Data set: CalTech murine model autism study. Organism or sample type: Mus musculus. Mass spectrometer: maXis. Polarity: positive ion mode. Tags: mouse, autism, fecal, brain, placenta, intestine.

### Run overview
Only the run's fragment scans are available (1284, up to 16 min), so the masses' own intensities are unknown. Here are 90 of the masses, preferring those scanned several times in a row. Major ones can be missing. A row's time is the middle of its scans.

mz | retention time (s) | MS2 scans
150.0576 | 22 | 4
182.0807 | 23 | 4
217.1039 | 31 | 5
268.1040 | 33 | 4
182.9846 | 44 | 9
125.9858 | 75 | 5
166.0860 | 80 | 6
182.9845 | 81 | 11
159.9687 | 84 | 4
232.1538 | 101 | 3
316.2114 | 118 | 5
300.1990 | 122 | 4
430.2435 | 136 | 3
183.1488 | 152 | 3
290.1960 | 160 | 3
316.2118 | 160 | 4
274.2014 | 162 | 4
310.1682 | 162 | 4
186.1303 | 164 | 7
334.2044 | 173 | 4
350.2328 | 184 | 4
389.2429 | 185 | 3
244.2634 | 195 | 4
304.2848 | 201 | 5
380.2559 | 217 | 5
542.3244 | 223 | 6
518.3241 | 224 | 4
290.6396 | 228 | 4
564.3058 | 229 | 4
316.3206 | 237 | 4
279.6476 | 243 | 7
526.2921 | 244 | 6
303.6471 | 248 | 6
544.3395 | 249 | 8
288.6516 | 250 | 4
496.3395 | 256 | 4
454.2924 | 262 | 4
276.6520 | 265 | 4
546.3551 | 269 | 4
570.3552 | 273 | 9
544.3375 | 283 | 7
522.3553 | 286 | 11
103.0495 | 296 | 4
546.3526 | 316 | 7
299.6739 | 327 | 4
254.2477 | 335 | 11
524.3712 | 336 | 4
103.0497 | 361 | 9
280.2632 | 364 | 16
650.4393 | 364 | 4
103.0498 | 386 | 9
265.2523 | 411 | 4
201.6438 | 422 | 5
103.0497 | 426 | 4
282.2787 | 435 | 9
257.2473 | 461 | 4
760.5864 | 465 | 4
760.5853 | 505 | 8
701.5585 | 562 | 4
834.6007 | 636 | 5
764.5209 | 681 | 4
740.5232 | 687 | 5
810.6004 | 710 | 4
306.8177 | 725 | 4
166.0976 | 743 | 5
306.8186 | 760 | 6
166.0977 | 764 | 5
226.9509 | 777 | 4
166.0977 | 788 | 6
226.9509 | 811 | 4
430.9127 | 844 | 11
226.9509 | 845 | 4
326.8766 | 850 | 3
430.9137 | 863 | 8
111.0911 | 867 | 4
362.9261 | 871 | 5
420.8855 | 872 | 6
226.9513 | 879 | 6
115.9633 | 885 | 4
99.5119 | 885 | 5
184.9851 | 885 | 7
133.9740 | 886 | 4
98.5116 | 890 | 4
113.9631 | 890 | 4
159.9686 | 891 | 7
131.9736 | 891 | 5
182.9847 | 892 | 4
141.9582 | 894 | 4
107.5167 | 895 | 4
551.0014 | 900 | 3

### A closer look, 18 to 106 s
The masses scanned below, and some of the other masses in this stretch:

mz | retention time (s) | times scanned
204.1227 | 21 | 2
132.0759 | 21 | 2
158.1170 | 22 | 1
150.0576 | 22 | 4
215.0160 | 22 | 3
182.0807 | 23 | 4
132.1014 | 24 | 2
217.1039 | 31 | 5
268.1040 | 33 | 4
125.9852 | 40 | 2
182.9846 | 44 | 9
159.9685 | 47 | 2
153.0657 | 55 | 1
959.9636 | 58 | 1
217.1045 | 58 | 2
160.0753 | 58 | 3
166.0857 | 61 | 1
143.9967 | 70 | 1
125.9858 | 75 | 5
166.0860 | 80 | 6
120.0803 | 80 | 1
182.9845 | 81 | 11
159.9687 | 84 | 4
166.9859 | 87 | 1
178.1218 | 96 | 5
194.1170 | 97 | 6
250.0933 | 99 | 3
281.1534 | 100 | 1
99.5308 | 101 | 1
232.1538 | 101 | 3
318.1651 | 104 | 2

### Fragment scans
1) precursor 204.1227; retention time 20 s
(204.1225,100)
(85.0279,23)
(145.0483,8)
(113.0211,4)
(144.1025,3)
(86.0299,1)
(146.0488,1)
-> The ion is C9H18NO4+. Estimated probability 1.00.
Peak assignments:
- 204.1225: C9H18NO4+ (precursor)
- 145.0483: C6H9O4+ loss of C3H9N
- 144.1025: C7H14NO2+ loss of C2H4O2
- 85.0279: C4H5O2+

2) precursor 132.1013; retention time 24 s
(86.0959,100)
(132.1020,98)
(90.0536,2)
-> Ion C6H14NO2+, likely [M+H]+ of C6H13NO2; structure open. Estimated probability 0.99. Likely class: Carboxylic acids and derivatives.
Peak assignments:
- 132.1020: C6H14NO2+ (precursor)
- 86.0959: C5H12N+ loss of CH2O2
Possible structures for C6H13NO2 [M+H]+ (probability):
- 2-(propylamino)propanoic acid, CCCNC(C)C(=O)O, p=0.08
- Leucine, CC(C)CC(N)C(=O)O, p=0.08
- not listed, p=0.84

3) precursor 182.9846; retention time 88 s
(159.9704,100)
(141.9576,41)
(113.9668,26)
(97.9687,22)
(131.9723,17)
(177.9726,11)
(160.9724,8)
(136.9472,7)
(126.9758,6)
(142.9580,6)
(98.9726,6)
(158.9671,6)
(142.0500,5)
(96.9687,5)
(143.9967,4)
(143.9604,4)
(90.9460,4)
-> Reads as inorganic or metal-containing ion. Estimated probability 0.80.

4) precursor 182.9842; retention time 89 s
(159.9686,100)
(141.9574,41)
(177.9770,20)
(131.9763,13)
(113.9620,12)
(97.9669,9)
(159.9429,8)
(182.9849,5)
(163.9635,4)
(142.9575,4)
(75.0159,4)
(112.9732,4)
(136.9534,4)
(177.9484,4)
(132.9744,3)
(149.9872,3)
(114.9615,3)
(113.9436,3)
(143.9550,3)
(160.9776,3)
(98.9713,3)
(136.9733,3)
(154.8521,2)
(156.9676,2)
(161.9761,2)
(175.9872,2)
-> Reads as inorganic or metal-containing ion. Estimated probability 0.80.

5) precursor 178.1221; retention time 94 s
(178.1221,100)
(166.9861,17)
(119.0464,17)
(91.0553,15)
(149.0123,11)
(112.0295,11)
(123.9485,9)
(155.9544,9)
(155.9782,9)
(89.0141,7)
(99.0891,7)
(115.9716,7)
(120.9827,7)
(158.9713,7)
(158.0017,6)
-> The ion is C11H16NO+. This scan alone may not settle the call.

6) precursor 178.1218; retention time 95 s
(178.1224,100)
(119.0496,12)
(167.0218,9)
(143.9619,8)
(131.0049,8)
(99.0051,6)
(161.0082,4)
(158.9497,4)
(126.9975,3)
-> The ion is C11H16NO+. This scan alone may not settle the call.

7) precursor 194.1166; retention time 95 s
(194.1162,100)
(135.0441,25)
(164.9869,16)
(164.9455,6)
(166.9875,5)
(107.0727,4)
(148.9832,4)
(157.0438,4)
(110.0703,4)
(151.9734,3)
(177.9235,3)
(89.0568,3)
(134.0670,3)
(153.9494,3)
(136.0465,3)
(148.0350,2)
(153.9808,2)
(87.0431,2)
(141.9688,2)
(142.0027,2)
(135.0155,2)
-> Tentative composition C11H16NO2+. This scan alone may not settle the call.

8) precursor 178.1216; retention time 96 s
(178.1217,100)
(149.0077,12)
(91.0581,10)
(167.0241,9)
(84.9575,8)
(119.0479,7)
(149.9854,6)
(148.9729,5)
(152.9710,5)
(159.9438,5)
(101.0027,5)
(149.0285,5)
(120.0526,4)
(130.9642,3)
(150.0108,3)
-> The ion is C11H16NO+. This scan alone may not settle the call.

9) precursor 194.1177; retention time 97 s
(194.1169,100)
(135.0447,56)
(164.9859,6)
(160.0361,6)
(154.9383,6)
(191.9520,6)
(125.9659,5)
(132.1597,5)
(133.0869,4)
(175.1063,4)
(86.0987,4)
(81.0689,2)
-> The ion is C11H16NO2+. Estimated probability 0.92.
Peak assignments:
- 194.1169: C11H16NO2+ (precursor)
- 135.0447: C8H7O2+ loss of C3H9N
- 81.0689: C6H9+

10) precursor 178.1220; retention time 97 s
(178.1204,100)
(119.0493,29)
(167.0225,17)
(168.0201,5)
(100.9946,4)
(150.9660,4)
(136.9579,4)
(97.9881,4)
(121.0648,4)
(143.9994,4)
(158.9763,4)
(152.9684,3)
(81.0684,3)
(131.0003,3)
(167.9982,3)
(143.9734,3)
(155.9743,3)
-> Tentative composition C11H16NO+.

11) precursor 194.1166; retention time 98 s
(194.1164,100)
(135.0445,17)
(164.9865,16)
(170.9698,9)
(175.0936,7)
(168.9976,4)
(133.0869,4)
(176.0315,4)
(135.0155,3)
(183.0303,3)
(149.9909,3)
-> Tentative composition C11H16NO2+.

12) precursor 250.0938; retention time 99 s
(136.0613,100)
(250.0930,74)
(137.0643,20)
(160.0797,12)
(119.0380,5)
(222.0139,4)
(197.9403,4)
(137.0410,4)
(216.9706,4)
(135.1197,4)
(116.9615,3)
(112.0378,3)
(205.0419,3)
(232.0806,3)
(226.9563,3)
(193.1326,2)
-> Ion C10H12N5O3+, likely [M+H]+ of C10H11N5O3; structure open. This scan alone may not settle the call. Estimated probability 0.87.
Peak assignments:
- 250.0930: C10H12N5O3+ (precursor)
- 136.0613: C5H6N5+
Possible structures for C10H11N5O3 [M+H]+ (probability):
- Nc1ncnc2c1ncn2C1OC(CO)C2OC21, p=0.04
- Nc1ncnc2c1ncn2C1OC(CO)C1C=O, p=0.03
- 2-(6-aminopurin-9-yl)-5-methylideneoxolane-3,4-diol, C=C1OC(n2cnc3c(N)ncnc32)C(O)C1O, p=0.03
- not listed, p=0.90

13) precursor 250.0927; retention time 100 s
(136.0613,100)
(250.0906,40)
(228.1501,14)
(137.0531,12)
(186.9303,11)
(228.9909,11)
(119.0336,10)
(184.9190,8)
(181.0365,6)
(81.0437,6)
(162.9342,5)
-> Tentative composition C10H12N5O3+. Estimated probability 0.51.
Peak assignments:
- 250.0906: C10H12N5O3+ (precursor)
- 136.0613: C5H6N5+
- 119.0336: C5H3N4+
- 81.0437: C4H5N2+
Possible structures for C10H11N5O3 [M+H]+ (probability):
- Nc1ncnc2c1ncn2C1OC(CO)C2OC21, p=0.20
- 5-oxo-5-(7H-purin-8-ylamino)pentanoic acid, O=C(O)CCCC(=O)Nc1nc2ncncc2[nH]1, p=0.04
- 2-(6-aminopurin-9-yl)-5-methylideneoxolane-3,4-diol, C=C1OC(n2cnc3c(N)ncnc32)C(O)C1O, p=0.03
- not listed, p=0.73

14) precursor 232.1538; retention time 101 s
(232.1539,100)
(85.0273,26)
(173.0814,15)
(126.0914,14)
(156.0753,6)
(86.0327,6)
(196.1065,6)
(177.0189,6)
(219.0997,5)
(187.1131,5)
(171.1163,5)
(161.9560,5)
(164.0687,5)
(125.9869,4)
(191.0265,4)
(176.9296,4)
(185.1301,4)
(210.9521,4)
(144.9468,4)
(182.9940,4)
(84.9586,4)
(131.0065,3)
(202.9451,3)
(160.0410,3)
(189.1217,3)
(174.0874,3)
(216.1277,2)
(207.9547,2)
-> The ion is C11H22NO4+.

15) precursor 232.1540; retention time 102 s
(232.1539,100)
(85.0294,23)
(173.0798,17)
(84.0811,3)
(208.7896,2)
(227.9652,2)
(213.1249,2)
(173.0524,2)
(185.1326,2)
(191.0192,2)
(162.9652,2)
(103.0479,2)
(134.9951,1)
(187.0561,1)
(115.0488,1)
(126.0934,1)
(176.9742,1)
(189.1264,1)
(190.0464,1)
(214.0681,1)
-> The ion is C11H22NO4+.

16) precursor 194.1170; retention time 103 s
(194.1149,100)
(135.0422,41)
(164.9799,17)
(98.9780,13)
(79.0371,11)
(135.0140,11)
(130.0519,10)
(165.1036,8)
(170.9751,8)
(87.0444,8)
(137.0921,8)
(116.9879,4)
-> Tentative composition C11H16NO2+.

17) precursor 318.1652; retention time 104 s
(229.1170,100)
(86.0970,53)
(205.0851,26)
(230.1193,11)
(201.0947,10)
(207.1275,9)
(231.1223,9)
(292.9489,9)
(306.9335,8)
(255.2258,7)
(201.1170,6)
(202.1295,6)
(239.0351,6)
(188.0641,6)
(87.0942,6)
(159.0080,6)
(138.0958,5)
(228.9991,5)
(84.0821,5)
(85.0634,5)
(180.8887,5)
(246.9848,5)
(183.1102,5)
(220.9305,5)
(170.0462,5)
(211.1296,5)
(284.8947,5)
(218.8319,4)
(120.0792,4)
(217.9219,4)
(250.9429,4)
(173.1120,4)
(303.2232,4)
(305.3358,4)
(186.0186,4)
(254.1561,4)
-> Tentative composition C13H24N3O6+. Estimated probability 0.58.
Peak assignments:
- 229.1170: C10H17N2O4+ loss of C3H7NO2
- 211.1296: C7H19N2O5+
- 205.0851: C12H13O3+
- 188.0641: C6H10N3O4+
- 120.0792: C8H10N+
- 86.0970: C5H12N+
- 85.0634: C5H9O+
Possible structures for C13H23N3O6 [M+H]+ (probability):
- Leu-Asp-Ala, CC(C)CC(N)C(=O)NC(CC(=O)O)C(=O)NC(C)C(=O)O, p=0.20
- Ile-Asp-Ala, CCC(C)C(N)C(=O)NC(CC(=O)O)C(=O)NC(C)C(=O)O, p=0.06
- Asp-Ile-Ala, CCC(C)C(NC(=O)C(N)CC(=O)O)C(=O)NC(C)C(=O)O, p=0.03
- COC(=O)CNC(=O)C(CC(=O)O)NC(=O)C(N)CC(C)C (in silico), p=0.03
- not listed, p=0.68

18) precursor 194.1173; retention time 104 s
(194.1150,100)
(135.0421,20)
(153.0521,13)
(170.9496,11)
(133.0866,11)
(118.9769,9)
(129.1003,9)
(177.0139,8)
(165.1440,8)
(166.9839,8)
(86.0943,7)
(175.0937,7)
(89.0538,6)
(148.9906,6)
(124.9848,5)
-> Ion C11H16NO2+, likely [M+H]+ of C11H15NO2; structure open.

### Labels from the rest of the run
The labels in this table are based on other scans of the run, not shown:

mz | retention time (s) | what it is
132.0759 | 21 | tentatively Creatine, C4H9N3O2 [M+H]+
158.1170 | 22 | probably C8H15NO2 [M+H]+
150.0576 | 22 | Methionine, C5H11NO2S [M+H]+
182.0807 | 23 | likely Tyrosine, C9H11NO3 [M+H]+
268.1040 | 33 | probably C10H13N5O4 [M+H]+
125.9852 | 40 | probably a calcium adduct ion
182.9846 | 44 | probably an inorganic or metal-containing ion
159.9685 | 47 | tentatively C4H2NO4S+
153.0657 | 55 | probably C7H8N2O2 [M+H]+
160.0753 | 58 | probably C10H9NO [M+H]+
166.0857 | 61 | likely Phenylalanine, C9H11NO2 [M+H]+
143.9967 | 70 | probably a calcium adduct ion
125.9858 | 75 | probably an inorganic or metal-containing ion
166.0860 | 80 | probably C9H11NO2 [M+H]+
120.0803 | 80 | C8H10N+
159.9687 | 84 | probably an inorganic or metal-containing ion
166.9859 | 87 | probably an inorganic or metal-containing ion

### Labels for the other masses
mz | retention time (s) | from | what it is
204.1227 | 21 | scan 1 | C9H18NO4+
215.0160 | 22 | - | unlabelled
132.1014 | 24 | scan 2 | probably C6H13NO2 [M+H]+
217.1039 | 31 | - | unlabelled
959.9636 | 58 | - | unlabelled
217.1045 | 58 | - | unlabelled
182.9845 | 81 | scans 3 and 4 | probably an inorganic or metal-containing ion
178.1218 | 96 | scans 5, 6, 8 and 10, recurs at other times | probably C11H16NO+ (perhaps background, or a peak's tail)
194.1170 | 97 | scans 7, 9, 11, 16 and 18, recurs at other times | probably C11H15NO2 [M+H]+ (perhaps background, or a peak's tail)
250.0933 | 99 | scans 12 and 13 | probably C10H11N5O3 [M+H]+
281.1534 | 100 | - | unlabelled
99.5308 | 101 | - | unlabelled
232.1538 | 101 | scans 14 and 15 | probably C11H22NO4+
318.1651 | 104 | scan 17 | tentatively C13H24N3O6+